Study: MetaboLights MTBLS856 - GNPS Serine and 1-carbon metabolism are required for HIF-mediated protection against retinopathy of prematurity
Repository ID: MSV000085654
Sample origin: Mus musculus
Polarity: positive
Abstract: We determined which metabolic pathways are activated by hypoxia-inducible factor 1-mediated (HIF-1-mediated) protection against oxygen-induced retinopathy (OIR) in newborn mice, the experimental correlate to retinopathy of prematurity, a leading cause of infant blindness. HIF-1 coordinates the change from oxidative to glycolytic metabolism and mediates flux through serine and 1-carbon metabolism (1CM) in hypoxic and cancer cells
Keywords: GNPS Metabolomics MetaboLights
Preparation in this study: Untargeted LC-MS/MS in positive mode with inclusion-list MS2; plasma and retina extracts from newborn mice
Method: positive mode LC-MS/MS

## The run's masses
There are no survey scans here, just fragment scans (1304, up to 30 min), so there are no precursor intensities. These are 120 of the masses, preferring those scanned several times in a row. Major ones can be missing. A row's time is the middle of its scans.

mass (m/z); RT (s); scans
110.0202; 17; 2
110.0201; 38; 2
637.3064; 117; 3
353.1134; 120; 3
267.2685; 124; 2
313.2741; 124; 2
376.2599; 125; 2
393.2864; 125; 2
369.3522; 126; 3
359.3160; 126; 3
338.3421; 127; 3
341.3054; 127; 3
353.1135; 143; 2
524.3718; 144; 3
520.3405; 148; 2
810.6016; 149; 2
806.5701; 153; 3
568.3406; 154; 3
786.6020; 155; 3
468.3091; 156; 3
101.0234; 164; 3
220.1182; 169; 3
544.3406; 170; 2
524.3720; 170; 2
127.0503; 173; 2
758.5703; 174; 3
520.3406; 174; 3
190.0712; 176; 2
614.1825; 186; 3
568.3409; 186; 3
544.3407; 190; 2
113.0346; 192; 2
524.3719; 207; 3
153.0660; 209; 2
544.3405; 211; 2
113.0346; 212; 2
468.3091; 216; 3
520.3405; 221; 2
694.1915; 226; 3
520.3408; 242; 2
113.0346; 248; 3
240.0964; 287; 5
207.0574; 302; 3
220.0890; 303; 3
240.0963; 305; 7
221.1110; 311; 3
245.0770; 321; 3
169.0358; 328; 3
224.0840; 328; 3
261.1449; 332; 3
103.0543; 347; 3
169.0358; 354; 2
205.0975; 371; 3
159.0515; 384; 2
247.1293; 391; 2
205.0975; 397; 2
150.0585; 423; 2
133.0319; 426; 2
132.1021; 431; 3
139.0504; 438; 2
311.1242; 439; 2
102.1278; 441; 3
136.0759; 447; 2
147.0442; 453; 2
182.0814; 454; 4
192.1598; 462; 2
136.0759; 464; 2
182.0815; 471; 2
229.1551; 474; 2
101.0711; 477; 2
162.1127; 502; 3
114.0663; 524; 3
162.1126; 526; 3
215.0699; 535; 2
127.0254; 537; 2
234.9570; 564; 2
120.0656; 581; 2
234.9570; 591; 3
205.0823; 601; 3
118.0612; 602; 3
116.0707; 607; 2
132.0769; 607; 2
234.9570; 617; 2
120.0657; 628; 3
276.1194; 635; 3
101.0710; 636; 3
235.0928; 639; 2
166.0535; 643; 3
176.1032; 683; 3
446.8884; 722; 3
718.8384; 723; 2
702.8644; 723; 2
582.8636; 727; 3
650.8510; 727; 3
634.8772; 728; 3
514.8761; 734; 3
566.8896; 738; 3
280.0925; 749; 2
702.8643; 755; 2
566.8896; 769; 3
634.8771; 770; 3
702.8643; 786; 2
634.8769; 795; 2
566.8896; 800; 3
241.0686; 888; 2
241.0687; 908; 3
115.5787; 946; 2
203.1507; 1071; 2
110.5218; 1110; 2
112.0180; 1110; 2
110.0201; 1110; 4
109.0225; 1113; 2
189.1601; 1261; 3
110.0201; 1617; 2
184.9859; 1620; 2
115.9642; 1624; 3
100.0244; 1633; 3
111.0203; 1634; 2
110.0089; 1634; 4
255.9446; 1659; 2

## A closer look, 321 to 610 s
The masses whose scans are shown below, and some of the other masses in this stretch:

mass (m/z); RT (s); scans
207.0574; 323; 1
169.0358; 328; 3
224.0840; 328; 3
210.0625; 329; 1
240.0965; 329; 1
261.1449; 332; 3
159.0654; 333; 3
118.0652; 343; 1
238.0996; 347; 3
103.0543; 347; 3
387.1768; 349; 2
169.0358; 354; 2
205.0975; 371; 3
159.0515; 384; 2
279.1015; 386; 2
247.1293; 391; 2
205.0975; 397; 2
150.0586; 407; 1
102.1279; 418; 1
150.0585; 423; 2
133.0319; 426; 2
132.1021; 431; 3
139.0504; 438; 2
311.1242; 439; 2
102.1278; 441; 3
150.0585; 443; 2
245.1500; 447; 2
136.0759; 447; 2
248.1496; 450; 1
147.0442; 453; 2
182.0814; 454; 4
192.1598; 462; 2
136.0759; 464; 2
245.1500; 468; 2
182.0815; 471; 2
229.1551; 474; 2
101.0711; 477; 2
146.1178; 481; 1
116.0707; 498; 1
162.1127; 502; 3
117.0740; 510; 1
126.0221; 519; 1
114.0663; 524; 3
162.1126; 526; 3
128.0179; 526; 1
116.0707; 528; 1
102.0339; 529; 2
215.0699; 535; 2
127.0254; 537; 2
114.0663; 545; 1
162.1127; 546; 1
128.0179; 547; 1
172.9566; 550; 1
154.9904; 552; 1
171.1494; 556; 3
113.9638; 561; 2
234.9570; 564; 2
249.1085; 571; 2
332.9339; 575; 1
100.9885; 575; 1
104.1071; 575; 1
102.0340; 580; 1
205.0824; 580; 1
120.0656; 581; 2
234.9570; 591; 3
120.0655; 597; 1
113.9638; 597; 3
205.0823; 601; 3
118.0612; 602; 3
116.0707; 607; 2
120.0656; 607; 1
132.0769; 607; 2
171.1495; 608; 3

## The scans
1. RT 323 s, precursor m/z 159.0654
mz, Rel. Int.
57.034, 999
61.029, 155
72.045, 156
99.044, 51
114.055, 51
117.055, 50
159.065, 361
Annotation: Ion formula C7H11O4+; adduct and structure open. (p = 1.00).
Fragment ions: 57.034 = C3H5O+; 61.029 = C2H5O2+ (C5H6O2 lost); 99.044 = C5H7O2+ (C2H4O2 lost); 117.055 = C5H9O3+ (C2H2O lost); 159.065 = C7H11O4+ precursor

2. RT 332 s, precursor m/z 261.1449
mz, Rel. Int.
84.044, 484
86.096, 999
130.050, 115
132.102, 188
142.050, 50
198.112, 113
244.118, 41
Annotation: gamma-Glutamylleucine, C11H20N2O5, [M+H]+, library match (level 2). SMILES CC(C)CC(N=C(O)CCC(N)C(=O)O)C(=O)O Regioisomers cannot be ruled out by MS2.
Fragment ions: 84.044 = C4H6NO+; 86.096 = C5H12N+; 130.050 = C5H8NO3+; 132.102 = C6H14NO2+; 142.050 = C6H8NO3+; 198.112 = C10H16NO3+ (CH5NO2 lost); 244.118 = C11H18NO5+ (NH3 lost)

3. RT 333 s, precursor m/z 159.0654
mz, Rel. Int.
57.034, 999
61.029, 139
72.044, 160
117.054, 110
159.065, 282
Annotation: Ion formula C7H11O4+; adduct and structure open. (p = 1.00).
Fragment ions: 57.034 = C3H5O+; 61.029 = C2H5O2+ (C5H6O2 lost); 117.054 = C5H9O3+ (C2H2O lost); 159.065 = C7H11O4+ precursor

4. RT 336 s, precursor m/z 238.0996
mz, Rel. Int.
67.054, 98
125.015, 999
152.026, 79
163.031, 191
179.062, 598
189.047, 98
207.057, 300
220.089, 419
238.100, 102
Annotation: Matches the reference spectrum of Ketamine. Formula C13H16ClNO, ion [M+H]+, structure c1ccc(C2(NC)CCCCC2=O)c(Cl)c1. Belongs to Benzene and substituted derivatives.
Fragment ions: 67.054 = C5H7+; 125.015 = C7H6Cl+ chlorobenzyl; 152.026 = C8H7ClN+ (C5H10O lost); 163.031 = C10H8Cl+ (C3H9NO lost); 179.062 = C11H12Cl+ (C2H5NO lost); 189.047 = C12H10Cl+; 207.057 = C12H12ClO+ (CH5N lost); 220.089 = C13H15ClN+ (H2O lost); 238.100 = C13H17ClNO+ precursor

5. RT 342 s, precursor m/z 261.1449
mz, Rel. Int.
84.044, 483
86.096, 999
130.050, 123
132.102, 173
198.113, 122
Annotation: C11H20N2O5, seen as [M+H]+. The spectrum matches gamma-Glutamylleucine, CC(C)CC(N=C(O)CCC(N)C(=O)O)C(=O)O (MSI level 2). Stereochemistry is not determined. Compound class: Organic acids and derivatives / Carboxylic acids and derivatives.
Fragment ions: 84.044 = C4H6NO+; 86.096 = C5H12N+; 130.050 = C5H8NO3+; 132.102 = C6H14NO2+; 198.113 = C10H16NO3+ (CH5NO2 lost)

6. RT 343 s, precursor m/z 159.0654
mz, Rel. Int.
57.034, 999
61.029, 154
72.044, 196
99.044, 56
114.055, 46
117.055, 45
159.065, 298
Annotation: Ion formula C7H11O4+; adduct and structure open. (p = 1.00).
Fragment ions: 57.034 = C3H5O+; 61.029 = C2H5O2+ (C5H6O2 lost); 99.044 = C5H7O2+ (C2H4O2 lost); 117.055 = C5H9O3+ (C2H2O lost); 159.065 = C7H11O4+ precursor

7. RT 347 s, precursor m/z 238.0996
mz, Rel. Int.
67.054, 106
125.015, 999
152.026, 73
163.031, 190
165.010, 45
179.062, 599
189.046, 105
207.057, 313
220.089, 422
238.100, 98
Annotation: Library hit: Ketamine; C13H16ClNO; [M+H]+; CNC1(c2ccccc2Cl)CCCCC1=O.
Fragment ions: 67.054 = C5H7+; 125.015 = C7H6Cl+ chlorobenzyl; 152.026 = C8H7ClN+ (C5H10O lost); 163.031 = C10H8Cl+ (C3H9NO lost); 165.010 = C9H6ClO+ (C4H11N lost); 179.062 = C11H12Cl+ (C2H5NO lost); 189.046 = C12H10Cl+; 207.057 = C12H12ClO+ (CH5N lost); 220.089 = C13H15ClN+ (H2O lost); 238.100 = C13H17ClNO+ precursor

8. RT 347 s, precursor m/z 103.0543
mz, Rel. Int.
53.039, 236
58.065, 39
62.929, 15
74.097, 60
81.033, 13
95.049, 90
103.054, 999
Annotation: Ion formula C8H7+; adduct and structure open. (p = 0.98).
Fragment ions: 53.039 = C4H5+ (C4H2 lost); 103.054 = C8H7+ precursor

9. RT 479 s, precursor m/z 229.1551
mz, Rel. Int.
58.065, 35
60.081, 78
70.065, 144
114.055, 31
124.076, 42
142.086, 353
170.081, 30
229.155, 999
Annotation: [M]+ of C11H21N2O3, probably Tmap, CC(C(=O)N1CCCC1C(=O)[O-])[N+](C)(C)C. (p = 0.71). Class: Carboxylic acids and derivatives.
Fragment ions: 58.065 = C3H8N+; 60.081 = C3H10N+ protonated trimethylamine; 70.065 = C4H8N+ pyrrolinium (proline/pyrrolidine immonium); 114.055 = C5H8NO2+; 124.076 = C7H10NO+; 142.086 = C7H12NO2+ (C4H9NO lost); 170.081 = C8H12NO3+ (C3H9N lost); 229.155 = C11H21N2O3+ precursor
Structure candidates for C11H20N2O3 [M]+, most likely first: 71% Tmap, CC(C(=O)N1CCCC1C(=O)[O-])[N+](C)(C)C; 29% not listed

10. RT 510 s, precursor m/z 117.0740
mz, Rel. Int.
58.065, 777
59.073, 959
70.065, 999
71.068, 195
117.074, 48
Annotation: Unknown.

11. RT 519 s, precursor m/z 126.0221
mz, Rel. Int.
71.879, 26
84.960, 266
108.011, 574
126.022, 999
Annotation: Tentatively Taurine, NCCS(=O)(=O)O (C2H7NO3S, [M+H]+). (p = 0.66). Class: Organic sulfonic acids and derivatives.
Fragment ions: 108.011 = C2H6NO2S+ (H2O lost); 126.022 = C2H8NO3S+ precursor
Structure candidates for C2H7NO3S [M+H]+, most likely first: 66% Taurine, NCCS(=O)(=O)O; 34% not listed

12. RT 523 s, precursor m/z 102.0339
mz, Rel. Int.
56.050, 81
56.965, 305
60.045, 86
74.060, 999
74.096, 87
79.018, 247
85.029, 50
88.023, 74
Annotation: Not annotated.

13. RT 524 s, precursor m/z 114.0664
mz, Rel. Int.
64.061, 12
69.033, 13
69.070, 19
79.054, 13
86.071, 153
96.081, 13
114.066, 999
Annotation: [M+H]+ of C4H7N3O; a weak lead is Creatinine, CN1CC(=O)NC1=N or something close to it. (p = 0.52).
Fragment ions: 86.071 = C3H8N3+ (CO lost); 114.066 = C4H8N3O+ precursor
Structure candidates, most likely first: 39% Creatinine, CN1CC(=O)NC1=N as [M+H]+; 7% Creatine, CN(CC(=O)O)C(=N)N as [M+H-H2O]+; 54% not listed

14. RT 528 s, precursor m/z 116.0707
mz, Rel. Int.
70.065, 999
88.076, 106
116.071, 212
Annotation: Likely Proline, O=C(O)C1CCCN1 or a close isomer (C5H9NO2, [M+H]+). (p = 0.77). Class: Carboxylic acids and derivatives.
Fragment ions: 70.065 = C4H8N+ (CH2O2 lost); 88.076 = C4H10NO+ (CO lost); 116.071 = C5H10NO2+ precursor
Structure candidates for C5H9NO2 [M+H]+, most likely first: 38% Proline, O=C(O)C1CCCN1; 62% not listed

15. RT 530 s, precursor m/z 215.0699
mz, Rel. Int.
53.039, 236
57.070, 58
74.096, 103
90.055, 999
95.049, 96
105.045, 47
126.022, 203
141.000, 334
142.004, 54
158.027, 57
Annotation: By mass alone: 95.049 C6H7O+, 90.055 C3H8NO2+, 74.096 C4H12N+, 57.070 C4H9+, 53.039 C4H5+.

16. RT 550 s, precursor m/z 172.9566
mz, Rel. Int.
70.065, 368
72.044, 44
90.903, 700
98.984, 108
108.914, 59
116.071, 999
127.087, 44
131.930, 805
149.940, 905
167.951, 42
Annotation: Likely inorganic or metal-containing ion. This scan alone may not settle the call. (p = 0.78)

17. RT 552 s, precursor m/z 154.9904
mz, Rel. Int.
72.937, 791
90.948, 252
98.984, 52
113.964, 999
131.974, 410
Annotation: Likely inorganic or metal-containing ion. (p = 0.80)

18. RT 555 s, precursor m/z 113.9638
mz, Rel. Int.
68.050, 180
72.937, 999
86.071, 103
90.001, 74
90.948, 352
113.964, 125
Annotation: Probably not a sample metabolite as such: iron adduct ion, FeC2H4NO+. (p = 0.97)

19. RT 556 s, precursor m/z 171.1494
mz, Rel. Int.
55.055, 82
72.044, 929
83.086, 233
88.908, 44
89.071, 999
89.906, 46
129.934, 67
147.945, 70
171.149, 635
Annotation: C9H19N2O+; most likely C9H18N2O as [M+H]+. No structure assigned. (p = 0.89).
Fragment ions: 55.055 = C4H7+; 72.044 = C3H6NO+ (C6H13N lost); 83.086 = C6H11+ (C3H8N2O lost); 89.071 = C3H9N2O+ (C6H10 lost); 171.149 = C9H19N2O+ precursor
Structure candidates for C9H18N2O [M+H]+, most likely first: 28% 3-Cyclohexyl-1,1-dimethylurea, CN(C)C(=O)NC1CCCCC1; 72% not listed

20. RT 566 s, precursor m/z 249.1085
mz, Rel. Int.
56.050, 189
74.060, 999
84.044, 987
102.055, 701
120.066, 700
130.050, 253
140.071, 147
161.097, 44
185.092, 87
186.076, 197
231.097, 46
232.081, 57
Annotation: [M+H]+ of C9H16N2O6, probably gamma-glutamylthreonine, CC(O)C(NC(=O)CCC(N)C(=O)O)C(=O)O. (p = 0.77). Class: Carboxylic acids and derivatives.
Fragment ions: 56.050 = C3H6N+; 74.060 = C3H8NO+; 84.044 = C4H6NO+; 102.055 = C4H8NO2+ from *CCC(N)C(=O)O; 120.066 = C4H10NO3+ from *NC(C(=O)O)C(C)O; 130.050 = C5H8NO3+ from *C(=O)CCC(N)C(=O)O; 140.071 = C7H10NO2+; 185.092 = C8H13N2O3+ (CH2O2 + H2O lost); 186.076 = C8H12NO4+ (CH5NO2 lost); 231.097 = C9H15N2O5+ (H2O lost); 232.081 = C9H14NO6+ (NH3 lost)
Structure candidates for C9H16N2O6 [M+H]+, most likely first: 77% gamma-glutamylthreonine, CC(O)C(NC(=O)CCC(N)C(=O)O)C(=O)O; 23% not listed

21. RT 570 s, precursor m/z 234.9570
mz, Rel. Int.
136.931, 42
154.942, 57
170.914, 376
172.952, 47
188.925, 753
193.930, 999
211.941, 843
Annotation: Likely inorganic or metal-containing ion. (p = 0.80)

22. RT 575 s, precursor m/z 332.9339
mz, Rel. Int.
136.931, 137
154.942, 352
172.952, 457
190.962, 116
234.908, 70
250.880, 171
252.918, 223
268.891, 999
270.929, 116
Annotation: Likely inorganic or metal-containing ion. This scan alone may not settle the call. (p = 0.78)

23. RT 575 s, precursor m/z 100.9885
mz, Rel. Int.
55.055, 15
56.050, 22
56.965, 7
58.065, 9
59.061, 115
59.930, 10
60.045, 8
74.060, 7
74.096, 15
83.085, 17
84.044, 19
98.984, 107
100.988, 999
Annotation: No confident match or formula.

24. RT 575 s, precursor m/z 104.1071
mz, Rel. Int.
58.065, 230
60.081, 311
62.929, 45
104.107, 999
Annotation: [M]+ of C5H14NO, probably Choline, C[N+](C)(C)CCO. (p = 0.78).
Fragment ions: 58.065 = C3H8N+ dimethyliminium; 60.081 = C3H10N+ protonated trimethylamine; 104.107 = C5H14NO+ precursor
Structure candidates for C5H14NO [M]+, most likely first: 78% Choline, C[N+](C)(C)CCO; 22% not listed

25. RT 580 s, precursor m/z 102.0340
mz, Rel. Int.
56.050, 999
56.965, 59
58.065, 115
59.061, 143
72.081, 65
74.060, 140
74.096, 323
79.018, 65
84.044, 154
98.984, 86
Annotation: No confident match or formula.

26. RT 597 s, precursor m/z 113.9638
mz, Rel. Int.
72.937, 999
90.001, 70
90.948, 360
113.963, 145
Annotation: Probably not a sample metabolite as such: iron adduct ion, FeC2H4NO+. (p = 0.97)

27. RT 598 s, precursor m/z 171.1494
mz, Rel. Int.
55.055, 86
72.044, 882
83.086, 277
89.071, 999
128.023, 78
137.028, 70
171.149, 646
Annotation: C9H19N2O+; most likely C9H18N2O as [M+H]+. No structure assigned. (p = 0.89).
Fragment ions: 55.055 = C4H7+; 72.044 = C3H6NO+ (C6H13N lost); 83.086 = C6H11+ (C3H8N2O lost); 89.071 = C3H9N2O+ (C6H10 lost); 171.149 = C9H19N2O+ precursor
Structure candidates for C9H18N2O [M+H]+, most likely first: 28% 3-Cyclohexyl-1,1-dimethylurea, CN(C)C(=O)NC1CCCCC1; 72% not listed

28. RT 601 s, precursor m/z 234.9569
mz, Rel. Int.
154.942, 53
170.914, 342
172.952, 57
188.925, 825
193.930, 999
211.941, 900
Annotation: Likely inorganic or metal-containing ion. (p = 0.80)

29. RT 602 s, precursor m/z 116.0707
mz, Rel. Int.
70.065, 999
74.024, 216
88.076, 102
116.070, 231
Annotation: Likely Proline, O=C(O)C1CCCN1 or a close isomer (C5H9NO2, [M+H]+). (p = 0.78). Class: Carboxylic acids and derivatives.
Fragment ions: 70.065 = C4H8N+ (CH2O2 lost); 74.024 = C2H4NO2+ (C3H6 lost); 88.076 = C4H10NO+ (CO lost); 116.070 = C5H10NO2+ precursor
Structure candidates for C5H9NO2 [M+H]+, most likely first: 39% Proline, O=C(O)C1CCCN1; 61% not listed

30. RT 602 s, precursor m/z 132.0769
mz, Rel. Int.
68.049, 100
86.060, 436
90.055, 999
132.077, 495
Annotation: Tentatively Creatine, CN(CC(=O)O)C(=N)N (C4H9N3O2, [M+H]+). (p = 0.58). Class: Carboxylic acids and derivatives.
Fragment ions: 90.055 = C3H8NO2+ (CH2N2 lost); 132.077 = C4H10N3O2+ precursor
Structure candidates for C4H9N3O2 [M+H]+, most likely first: 58% Creatine, CN(CC(=O)O)C(=N)N; 42% not listed

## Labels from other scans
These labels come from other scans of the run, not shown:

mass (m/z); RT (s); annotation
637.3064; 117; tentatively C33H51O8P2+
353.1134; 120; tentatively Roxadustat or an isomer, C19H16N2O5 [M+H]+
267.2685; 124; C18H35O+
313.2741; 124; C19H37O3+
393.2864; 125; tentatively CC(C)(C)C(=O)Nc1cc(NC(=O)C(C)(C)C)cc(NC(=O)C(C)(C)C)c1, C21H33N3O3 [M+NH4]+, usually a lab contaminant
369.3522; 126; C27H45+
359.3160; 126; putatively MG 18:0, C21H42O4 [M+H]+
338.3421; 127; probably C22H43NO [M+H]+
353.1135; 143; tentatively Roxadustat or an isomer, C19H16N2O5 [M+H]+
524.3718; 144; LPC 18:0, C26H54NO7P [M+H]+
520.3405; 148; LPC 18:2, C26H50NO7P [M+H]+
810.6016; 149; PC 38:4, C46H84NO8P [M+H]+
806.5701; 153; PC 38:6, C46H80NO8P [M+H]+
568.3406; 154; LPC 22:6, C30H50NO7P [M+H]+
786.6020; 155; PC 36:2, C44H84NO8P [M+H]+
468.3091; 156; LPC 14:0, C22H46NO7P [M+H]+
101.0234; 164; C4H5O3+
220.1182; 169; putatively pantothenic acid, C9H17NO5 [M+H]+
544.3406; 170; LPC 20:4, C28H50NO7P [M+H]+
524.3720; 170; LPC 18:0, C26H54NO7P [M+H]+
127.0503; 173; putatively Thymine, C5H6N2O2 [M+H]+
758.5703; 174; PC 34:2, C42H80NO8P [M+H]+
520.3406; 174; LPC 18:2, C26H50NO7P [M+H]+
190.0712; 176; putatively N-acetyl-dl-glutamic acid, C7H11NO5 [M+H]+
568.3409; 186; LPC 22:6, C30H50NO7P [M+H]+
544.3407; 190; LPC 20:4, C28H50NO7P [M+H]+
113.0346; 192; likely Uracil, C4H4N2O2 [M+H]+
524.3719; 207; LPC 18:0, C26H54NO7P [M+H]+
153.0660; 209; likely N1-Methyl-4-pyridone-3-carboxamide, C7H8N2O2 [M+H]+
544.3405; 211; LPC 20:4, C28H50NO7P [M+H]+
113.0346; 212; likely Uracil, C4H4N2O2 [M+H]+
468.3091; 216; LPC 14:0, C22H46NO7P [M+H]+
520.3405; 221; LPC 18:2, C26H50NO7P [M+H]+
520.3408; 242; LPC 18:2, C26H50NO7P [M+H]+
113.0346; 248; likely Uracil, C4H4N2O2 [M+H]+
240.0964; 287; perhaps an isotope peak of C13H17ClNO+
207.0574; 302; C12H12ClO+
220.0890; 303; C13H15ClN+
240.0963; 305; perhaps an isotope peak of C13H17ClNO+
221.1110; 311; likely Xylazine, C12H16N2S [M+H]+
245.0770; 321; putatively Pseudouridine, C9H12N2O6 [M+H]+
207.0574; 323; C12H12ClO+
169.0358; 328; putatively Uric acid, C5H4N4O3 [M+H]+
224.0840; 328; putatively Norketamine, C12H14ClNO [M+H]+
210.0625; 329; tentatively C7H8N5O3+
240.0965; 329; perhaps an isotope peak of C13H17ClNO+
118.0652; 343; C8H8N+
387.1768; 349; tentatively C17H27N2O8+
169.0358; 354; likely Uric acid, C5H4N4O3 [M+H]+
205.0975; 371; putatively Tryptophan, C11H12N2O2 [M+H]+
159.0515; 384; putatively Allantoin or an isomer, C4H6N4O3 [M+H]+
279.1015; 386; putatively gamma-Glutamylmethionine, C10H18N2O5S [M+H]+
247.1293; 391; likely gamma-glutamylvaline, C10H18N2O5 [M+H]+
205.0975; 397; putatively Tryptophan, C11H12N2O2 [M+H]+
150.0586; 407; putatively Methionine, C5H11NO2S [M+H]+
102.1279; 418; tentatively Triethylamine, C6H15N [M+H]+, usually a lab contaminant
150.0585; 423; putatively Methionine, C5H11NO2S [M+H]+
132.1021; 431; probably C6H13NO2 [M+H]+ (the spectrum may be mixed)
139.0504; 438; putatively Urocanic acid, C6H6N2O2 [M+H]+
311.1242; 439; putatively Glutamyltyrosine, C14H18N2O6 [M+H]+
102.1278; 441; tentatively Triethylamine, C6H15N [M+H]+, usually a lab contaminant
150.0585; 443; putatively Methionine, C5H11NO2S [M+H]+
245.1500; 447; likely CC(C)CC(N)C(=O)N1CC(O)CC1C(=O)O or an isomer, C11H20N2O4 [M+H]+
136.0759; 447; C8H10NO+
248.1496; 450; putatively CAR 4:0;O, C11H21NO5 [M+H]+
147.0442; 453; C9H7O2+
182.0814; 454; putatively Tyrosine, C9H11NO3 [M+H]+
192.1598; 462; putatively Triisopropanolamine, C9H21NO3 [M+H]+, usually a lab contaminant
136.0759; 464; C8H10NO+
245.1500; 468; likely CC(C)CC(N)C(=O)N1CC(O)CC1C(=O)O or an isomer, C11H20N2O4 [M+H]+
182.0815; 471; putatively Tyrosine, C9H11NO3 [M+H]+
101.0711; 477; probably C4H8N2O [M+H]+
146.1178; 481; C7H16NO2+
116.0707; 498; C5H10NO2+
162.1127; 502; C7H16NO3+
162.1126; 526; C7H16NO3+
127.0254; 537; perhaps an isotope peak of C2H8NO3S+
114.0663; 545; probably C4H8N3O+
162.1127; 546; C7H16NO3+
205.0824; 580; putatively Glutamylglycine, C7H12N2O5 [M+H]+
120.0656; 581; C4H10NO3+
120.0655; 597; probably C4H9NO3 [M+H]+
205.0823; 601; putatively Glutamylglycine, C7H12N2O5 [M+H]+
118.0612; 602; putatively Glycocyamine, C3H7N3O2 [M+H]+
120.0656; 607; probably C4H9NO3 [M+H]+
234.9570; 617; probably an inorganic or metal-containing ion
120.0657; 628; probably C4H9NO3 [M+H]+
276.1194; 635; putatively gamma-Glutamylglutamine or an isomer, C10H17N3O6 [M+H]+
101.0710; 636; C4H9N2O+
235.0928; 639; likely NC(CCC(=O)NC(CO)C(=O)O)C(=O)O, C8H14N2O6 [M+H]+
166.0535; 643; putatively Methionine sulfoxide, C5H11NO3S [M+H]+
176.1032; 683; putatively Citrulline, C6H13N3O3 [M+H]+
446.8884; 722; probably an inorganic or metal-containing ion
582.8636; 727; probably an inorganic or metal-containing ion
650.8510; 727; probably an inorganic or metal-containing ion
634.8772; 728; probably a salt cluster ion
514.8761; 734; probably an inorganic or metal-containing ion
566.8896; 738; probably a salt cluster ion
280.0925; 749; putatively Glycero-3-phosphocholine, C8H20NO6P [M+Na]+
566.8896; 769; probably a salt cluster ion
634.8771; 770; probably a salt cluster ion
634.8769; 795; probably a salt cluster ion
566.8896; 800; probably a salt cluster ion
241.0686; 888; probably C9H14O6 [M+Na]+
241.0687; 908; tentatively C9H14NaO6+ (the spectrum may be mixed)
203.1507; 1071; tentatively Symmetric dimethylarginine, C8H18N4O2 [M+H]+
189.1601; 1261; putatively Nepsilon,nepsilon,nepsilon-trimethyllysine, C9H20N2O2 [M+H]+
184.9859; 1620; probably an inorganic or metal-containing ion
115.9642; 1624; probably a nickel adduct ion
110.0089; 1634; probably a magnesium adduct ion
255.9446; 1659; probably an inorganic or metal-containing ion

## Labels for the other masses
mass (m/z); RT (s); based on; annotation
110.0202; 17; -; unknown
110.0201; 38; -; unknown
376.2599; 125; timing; probably [M+H]+ of the molecule that gives 393.2864 (C21H33N3O3), usually a lab contaminant
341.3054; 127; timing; probably [M+H-H2O]+ of the molecule that gives 359.3160 (putatively MG 18:0)
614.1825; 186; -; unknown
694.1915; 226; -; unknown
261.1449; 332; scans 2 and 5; putatively gamma-Glutamylleucine or an isomer, C11H20N2O5 [M+H]+
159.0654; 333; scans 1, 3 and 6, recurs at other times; C7H11O4+ (perhaps background, or a peak's tail)
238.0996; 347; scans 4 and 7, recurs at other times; putatively Ketamine, C13H16ClNO [M+H]+ (perhaps background, or a peak's tail)
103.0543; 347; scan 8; C8H7+
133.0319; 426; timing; probably [M+H-NH3]+ of the molecule that gives 150.0585 (putatively Methionine)
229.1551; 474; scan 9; likely Tmap, C11H21N2O3 [M]+
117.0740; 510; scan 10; unknown
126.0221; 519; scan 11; tentatively Taurine, C2H7NO3S [M+H]+
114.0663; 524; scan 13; tentatively Creatinine or an isomer, C4H7N3O [M+H]+
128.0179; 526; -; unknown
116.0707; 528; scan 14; likely Proline or an isomer, C5H9NO2 [M+H]+
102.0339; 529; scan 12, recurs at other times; unknown (perhaps background, or a peak's tail)
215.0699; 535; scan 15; unknown
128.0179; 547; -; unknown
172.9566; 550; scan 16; probably an inorganic or metal-containing ion
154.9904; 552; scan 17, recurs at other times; probably an inorganic or metal-containing ion (perhaps background, or a peak's tail)
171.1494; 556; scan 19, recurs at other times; probably C9H18N2O [M+H]+ (perhaps background, or a peak's tail)
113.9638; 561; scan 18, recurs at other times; probably an iron adduct ion (perhaps background, or a peak's tail)
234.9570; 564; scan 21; probably an inorganic or metal-containing ion
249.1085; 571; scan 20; likely gamma-glutamylthreonine, C9H16N2O6 [M+H]+
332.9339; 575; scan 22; probably an inorganic or metal-containing ion
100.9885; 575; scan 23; unknown
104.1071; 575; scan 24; likely Choline, C5H14NO [M]+
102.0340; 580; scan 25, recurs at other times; unknown (perhaps background, or a peak's tail)
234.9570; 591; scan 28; probably an inorganic or metal-containing ion
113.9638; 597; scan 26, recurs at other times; probably an iron adduct ion (perhaps background, or a peak's tail)
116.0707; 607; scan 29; likely Proline or an isomer, C5H9NO2 [M+H]+
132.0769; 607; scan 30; tentatively Creatine, C4H9N3O2 [M+H]+
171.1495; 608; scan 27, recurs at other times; probably C9H18N2O [M+H]+ (perhaps background, or a peak's tail)
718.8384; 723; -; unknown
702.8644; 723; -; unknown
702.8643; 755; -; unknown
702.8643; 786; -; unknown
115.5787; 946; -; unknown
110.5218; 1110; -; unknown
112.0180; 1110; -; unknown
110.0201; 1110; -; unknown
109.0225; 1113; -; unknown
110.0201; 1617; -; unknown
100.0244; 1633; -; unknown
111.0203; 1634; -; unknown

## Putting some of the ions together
- At 125 s, 2 masses probably come from one molecule, tentatively CC(C)(C)C(=O)Nc1cc(NC(=O)C(C)(C)C)cc(NC(=O)C(C)(C)C)c1 (C21H33N3O3), usually a lab contaminant: 393.2864 [M+NH4]+ and 376.2599 [M+H]+.
- At 126 s, 2 masses probably come from one molecule, putatively MG 18:0 (C21H42O4): 359.3160 [M+H]+ and 341.3054 [M+H-H2O]+.
- At 423 s, 2 masses probably come from one molecule, putatively Methionine (C5H11NO2S): 150.0585 [M+H]+ and 133.0319 [M+H-NH3]+.